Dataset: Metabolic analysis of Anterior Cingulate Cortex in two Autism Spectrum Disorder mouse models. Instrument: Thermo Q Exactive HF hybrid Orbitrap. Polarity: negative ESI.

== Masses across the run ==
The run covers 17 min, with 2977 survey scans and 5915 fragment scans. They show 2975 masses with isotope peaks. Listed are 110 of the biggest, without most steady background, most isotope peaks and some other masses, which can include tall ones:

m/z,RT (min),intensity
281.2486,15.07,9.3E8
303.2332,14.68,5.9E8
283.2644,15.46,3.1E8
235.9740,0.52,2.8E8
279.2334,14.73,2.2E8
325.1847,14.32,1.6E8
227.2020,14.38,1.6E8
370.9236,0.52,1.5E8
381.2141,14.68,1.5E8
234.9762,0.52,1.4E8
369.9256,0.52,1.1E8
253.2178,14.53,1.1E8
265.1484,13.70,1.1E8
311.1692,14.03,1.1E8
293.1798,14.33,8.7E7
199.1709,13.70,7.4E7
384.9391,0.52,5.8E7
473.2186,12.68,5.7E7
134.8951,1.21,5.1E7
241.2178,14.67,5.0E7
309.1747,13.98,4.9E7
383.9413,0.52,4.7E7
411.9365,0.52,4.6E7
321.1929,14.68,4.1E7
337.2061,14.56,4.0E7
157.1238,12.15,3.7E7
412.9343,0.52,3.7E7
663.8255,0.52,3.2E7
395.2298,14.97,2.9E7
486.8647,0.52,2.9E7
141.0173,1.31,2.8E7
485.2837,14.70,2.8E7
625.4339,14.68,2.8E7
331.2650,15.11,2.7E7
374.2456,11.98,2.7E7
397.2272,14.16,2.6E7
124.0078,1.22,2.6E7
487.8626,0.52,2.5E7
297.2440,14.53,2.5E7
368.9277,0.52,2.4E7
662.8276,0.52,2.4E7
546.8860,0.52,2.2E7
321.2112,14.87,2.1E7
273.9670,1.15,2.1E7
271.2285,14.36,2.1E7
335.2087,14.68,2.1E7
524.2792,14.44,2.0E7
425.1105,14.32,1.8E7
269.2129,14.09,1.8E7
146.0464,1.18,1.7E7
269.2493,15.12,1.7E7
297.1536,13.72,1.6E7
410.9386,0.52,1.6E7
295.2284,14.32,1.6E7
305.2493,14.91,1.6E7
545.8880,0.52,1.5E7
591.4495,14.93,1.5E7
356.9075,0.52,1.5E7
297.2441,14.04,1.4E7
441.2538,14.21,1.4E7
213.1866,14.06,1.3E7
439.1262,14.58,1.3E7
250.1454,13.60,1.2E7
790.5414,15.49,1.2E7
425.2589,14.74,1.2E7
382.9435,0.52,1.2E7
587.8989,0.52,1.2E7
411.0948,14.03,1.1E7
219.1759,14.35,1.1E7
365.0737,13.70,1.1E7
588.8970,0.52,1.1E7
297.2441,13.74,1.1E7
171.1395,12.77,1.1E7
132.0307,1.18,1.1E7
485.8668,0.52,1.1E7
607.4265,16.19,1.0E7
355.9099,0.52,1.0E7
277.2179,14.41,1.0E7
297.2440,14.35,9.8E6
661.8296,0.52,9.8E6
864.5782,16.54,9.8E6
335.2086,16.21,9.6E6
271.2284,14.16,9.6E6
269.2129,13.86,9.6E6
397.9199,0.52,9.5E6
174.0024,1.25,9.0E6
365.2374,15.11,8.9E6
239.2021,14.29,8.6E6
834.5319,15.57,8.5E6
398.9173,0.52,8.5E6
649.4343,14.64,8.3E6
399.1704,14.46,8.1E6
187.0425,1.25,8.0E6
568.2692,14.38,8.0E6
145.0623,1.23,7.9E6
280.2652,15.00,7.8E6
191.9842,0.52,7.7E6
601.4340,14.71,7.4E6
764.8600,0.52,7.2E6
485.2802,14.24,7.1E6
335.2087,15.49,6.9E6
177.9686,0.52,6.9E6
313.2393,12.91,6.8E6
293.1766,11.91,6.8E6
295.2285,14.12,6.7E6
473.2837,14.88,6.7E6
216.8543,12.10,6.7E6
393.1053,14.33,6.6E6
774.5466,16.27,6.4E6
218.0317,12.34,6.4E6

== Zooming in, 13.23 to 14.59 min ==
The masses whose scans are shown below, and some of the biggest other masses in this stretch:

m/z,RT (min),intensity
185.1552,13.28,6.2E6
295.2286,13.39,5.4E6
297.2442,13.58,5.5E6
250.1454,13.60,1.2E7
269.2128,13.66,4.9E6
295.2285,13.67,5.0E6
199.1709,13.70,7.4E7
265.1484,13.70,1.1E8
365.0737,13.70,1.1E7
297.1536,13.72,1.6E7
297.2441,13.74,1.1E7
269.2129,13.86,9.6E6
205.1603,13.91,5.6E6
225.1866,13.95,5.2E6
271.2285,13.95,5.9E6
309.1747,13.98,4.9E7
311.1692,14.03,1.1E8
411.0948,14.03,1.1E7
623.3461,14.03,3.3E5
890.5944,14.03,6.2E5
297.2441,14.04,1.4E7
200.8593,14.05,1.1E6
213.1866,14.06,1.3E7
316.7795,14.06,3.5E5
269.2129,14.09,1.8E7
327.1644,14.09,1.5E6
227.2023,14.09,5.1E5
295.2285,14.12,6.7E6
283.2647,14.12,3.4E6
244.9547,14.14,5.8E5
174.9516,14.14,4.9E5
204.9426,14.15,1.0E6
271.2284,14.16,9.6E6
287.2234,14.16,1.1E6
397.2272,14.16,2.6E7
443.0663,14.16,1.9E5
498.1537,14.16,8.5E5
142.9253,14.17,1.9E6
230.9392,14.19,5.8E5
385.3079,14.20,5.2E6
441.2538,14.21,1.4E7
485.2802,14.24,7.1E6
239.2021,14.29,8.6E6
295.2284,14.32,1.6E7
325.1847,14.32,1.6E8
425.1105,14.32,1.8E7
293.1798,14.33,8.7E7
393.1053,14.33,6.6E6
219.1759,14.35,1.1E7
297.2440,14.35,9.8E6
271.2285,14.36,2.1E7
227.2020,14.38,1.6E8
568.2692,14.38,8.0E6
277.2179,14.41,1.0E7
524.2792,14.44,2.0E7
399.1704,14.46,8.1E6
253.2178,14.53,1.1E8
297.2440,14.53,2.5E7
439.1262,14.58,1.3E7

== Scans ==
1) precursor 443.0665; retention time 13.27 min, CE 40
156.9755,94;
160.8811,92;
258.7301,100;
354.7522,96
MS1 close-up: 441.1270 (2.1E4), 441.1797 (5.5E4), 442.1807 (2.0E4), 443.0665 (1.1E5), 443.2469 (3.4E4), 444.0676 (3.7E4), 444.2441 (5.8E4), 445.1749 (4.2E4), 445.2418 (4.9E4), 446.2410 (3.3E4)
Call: Reads as inorganic or metal-containing ion.

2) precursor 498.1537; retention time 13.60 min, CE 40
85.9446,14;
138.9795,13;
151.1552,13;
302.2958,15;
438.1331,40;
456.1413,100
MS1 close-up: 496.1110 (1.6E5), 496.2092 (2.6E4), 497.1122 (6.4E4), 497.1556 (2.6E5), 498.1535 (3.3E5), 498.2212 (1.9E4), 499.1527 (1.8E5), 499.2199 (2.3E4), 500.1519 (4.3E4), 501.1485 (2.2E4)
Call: Losses from the precursor: C2H4O2 to 438.1331. Formula candidates: C24H24N3O9- 0.16. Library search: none.

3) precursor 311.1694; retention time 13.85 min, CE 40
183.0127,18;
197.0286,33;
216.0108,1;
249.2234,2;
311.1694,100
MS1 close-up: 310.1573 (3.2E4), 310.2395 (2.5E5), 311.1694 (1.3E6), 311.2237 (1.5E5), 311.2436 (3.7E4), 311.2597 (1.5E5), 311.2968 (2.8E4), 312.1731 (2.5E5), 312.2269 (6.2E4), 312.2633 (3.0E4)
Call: Ion C17H27O3S-, likely [M-H]- of C17H28O3S; structure open. Class: Benzene and substituted derivatives. A better scan would help confirm this.
Structure candidates for C17H28O3S [M-H]-, most likely first: 5% 4-undecan-3-ylbenzenesulfonic acid, CCCCCCCCC(CC)c1ccc(S(=O)(=O)O)cc1; 4% 4-undecan-4-ylbenzenesulfonic acid, CCCCCCCC(CCC)c1ccc(S(=O)(=O)O)cc1 (in silico); 3% C11-LAS, CCCCCCC(CCCC)c1ccc(S(=O)(=O)O)cc1; 88% something else

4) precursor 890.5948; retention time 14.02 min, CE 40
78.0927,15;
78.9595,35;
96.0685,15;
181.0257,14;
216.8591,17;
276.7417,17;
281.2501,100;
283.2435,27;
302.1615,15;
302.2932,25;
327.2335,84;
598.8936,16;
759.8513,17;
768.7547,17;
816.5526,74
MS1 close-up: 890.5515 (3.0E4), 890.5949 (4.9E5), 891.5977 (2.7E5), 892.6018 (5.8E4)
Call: Fragment formulas: 327.2335 C22H31O2-, 283.2435 C21H31-, 281.2501 C18H33O2-, 78.9595 O3P-. [M+CH3COO]- of PC 18:1_22:6, C48H82NO8P (rule-based lipid annotation).

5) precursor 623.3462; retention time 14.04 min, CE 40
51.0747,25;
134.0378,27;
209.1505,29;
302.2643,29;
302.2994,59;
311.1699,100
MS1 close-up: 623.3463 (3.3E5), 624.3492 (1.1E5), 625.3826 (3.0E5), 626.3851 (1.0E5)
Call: Elutes with scan 3, and the two masses fit one molecule, C17H28O3S, as [M-H]- there and [2M-H]- here. That would make the ion C34H55O6S2-.

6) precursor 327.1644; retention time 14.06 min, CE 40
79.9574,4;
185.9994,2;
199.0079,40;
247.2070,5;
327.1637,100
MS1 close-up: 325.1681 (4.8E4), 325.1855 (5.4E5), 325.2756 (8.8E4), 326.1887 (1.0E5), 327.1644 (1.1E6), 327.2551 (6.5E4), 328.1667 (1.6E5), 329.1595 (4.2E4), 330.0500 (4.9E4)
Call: Fragment formulas: 247.2070 C17H27O-, 199.0079 C8H7O4S-. Ion C17H27O4S-, likely [M-H]- of C17H28O4S; structure open.

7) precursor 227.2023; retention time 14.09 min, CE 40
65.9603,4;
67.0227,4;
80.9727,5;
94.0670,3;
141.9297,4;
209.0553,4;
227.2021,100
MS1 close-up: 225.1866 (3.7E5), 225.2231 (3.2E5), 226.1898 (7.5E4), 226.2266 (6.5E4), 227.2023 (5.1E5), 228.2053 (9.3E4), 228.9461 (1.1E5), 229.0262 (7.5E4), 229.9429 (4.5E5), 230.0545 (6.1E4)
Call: Ion formula probably C14H27O2-.

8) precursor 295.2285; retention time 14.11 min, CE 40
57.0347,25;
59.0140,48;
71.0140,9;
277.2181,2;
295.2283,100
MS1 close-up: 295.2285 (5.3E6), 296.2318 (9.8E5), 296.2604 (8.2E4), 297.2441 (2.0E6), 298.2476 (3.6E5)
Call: Assigned product ions: 71.0140 C3H3O2-, 59.0140 C2H3O2-, 57.0347 C3H5O-. Tentatively the lipid FA 18:2;O (C18H32O3, [M-H]-).

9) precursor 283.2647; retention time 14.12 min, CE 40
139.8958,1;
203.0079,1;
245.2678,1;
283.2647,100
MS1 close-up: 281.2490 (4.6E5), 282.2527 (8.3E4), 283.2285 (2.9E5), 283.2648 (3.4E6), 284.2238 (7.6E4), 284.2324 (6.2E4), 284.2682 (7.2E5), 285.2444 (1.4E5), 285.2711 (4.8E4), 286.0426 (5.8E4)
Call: Ion formula probably C18H35O2-. May be an in-source fragment.

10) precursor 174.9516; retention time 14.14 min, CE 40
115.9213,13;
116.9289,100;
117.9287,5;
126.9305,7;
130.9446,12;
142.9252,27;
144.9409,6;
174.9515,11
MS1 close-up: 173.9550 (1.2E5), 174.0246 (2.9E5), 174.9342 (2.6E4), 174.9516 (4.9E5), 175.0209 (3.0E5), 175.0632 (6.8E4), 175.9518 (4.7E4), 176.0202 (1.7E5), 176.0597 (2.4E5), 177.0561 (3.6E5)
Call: Reads as inorganic or metal-containing ion.

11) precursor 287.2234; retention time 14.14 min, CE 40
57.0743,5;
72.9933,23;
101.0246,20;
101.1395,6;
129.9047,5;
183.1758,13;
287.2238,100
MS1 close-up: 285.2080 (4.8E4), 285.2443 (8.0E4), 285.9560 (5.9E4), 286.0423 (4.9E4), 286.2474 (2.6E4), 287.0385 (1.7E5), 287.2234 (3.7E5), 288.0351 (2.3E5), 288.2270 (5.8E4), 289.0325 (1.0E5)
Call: Fragments: 183.1758 C12H23O-, 101.0246 C4H5O3-, 72.9933 C2HO3-. Composition C16H31O4-; not identified further.

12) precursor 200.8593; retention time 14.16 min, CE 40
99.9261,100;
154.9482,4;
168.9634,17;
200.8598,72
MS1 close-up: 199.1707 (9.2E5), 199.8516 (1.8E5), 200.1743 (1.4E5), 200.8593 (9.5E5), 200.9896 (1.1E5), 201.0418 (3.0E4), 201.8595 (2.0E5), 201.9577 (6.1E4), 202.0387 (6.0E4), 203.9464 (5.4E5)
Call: Reads as inorganic or metal-containing ion.

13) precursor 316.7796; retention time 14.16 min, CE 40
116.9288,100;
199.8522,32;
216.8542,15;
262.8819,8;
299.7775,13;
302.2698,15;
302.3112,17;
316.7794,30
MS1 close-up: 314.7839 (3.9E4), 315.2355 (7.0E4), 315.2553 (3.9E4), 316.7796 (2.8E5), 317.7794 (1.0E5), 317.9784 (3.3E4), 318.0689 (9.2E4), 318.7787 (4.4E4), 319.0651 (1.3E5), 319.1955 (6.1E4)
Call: Reads as inorganic or metal-containing ion.

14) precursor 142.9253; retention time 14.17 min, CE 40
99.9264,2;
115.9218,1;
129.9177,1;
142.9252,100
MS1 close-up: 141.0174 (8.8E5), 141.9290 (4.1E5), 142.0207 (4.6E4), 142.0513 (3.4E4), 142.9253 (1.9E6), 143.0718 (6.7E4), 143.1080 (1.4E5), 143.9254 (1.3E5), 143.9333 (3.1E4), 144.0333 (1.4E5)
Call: Ion formula probably C3BrN2-.

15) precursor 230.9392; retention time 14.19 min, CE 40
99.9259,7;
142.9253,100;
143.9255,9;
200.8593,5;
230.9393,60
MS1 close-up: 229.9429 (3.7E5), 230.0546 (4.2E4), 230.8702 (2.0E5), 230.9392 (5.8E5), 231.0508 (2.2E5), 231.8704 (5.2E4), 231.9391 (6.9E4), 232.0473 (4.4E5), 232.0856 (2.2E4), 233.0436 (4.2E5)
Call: Reads as inorganic or metal-containing ion.

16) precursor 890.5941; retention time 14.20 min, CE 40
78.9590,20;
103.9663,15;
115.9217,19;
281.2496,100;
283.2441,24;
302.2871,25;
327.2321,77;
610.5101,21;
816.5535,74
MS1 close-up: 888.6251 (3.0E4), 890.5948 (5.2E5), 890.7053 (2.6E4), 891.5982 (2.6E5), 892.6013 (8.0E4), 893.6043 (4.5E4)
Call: Fragment formulas: 327.2321 C15H36O5P-, 302.2871 C21H36N-, 281.2496 C18H33O2-. Fragments are those of a phosphatidylcholine. Mass fits PC 18:1_22:6, C48H82NO8P, as [M+CH3COO]-.

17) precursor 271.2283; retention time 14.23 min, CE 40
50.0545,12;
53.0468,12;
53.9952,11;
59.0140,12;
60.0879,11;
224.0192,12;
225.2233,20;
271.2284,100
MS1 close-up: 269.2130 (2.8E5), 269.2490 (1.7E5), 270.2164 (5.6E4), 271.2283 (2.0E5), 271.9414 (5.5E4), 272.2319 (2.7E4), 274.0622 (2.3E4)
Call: Losses from the precursor: CH2O2 to 225.2233. Fragments: 225.2233 C15H29O-, 59.0140 C2H3O2-. Ion formula probably C16H31O3-.

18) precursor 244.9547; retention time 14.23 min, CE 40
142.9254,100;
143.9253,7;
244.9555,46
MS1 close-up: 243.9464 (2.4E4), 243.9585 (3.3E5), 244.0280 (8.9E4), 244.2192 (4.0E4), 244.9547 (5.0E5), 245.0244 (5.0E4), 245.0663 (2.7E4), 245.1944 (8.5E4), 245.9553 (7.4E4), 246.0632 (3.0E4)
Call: Reads as inorganic or metal-containing ion. A better scan would help confirm this.

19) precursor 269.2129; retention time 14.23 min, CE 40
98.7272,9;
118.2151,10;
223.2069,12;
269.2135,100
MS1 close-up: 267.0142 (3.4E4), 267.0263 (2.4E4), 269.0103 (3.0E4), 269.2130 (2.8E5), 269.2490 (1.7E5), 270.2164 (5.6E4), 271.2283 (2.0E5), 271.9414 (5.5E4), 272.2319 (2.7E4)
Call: Losses from the precursor: CH2O2 to 223.2069. Ion formula probably C16H29O3-. A better scan would help confirm this.

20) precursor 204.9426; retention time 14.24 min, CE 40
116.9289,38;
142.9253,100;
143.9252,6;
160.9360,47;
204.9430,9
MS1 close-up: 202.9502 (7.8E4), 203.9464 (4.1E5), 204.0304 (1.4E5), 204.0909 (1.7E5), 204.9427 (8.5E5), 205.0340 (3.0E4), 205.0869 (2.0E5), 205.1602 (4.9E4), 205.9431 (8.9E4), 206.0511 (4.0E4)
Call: Reads as inorganic or metal-containing ion.

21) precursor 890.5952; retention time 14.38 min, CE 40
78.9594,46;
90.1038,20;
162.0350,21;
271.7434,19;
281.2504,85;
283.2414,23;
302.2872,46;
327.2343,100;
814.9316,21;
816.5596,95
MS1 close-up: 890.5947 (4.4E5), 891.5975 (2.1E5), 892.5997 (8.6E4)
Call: Fragments: 327.2343 C22H31O2-, 281.2504 C18H33O2-, 78.9594 O3P-. PC 18:1_22:6, C48H82NO8P, [M+CH3COO]-; phosphatidylcholine by its class-specific fragments.

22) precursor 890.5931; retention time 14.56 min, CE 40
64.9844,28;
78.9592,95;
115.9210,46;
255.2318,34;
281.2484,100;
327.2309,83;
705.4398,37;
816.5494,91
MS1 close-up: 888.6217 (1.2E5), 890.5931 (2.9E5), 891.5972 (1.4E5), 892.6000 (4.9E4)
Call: Peaks explained: 281.2484 C18H33O2-, 78.9592 O3P-. Ion C50H85NO10P-, likely [M+CH3COO]- of C48H82NO8P; structure open. Class: Glycerophospholipids.

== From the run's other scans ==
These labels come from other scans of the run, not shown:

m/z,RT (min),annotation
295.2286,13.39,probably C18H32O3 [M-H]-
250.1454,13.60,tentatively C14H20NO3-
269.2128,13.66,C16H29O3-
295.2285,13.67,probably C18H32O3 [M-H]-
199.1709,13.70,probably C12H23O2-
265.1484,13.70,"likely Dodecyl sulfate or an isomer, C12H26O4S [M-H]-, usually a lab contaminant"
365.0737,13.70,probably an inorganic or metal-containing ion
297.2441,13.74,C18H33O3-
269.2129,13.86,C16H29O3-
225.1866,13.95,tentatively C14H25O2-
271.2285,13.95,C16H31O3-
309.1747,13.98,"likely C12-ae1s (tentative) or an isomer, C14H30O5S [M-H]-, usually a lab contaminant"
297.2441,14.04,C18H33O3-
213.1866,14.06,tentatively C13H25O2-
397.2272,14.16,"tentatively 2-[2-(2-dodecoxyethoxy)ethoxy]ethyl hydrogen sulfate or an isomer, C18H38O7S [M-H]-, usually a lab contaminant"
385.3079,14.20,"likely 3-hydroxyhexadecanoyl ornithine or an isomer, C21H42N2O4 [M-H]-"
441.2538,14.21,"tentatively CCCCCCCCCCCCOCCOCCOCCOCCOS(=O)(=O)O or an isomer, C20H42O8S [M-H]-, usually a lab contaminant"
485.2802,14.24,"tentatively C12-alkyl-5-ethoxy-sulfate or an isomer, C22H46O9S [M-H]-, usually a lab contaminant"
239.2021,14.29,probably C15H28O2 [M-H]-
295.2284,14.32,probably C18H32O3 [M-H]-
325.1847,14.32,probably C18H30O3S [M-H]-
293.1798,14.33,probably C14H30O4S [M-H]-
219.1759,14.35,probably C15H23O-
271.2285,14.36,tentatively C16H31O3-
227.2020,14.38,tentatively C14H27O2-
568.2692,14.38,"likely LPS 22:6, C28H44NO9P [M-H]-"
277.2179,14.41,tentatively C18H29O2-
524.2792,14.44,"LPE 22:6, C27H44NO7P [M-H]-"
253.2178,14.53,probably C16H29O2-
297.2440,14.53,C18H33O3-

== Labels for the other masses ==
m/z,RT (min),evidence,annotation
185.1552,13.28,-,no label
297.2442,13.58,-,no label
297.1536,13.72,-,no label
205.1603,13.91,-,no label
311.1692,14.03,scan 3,probably C17H28O3S [M-H]-
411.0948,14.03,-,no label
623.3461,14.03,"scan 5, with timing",probably [2M-H]- of the molecule that gives 311.1692 (C17H28O3S)
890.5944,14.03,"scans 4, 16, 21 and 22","PC 18:1_22:6, C48H82NO8P [M+CH3COO]-"
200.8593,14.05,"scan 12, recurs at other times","probably an inorganic or metal-containing ion (perhaps background, or a peak's tail)"
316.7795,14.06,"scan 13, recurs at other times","probably an inorganic or metal-containing ion (perhaps background, or a peak's tail)"
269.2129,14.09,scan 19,tentatively C16H29O3-
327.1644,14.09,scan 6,probably C17H28O4S [M-H]-
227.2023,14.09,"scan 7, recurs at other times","tentatively C14H27O2- (perhaps background, or a peak's tail)"
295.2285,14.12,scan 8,"tentatively FA 18:2;O, C18H32O3 [M-H]-"
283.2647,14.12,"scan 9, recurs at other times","tentatively C18H35O2- (perhaps background, or a peak's tail)"
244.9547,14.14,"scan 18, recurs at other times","probably an inorganic or metal-containing ion (perhaps background, or a peak's tail)"
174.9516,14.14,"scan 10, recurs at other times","probably an inorganic or metal-containing ion (perhaps background, or a peak's tail)"
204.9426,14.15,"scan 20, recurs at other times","probably an inorganic or metal-containing ion (perhaps background, or a peak's tail)"
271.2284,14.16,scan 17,tentatively C16H31O3-
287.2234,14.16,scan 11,C16H31O4-
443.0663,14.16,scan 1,probably an inorganic or metal-containing ion
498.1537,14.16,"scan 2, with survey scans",probably an isotope peak of 497.1538
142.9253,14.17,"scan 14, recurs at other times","tentatively C3BrN2- (perhaps background, or a peak's tail)"
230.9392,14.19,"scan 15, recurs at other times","probably an inorganic or metal-containing ion (perhaps background, or a peak's tail)"
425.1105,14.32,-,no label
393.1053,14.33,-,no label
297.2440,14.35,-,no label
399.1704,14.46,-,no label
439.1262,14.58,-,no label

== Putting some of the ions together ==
- At 14.03 min, 2 masses probably come from one molecule, C17H28O3S: 311.1692 [M-H]- and 623.3461 [2M-H]-.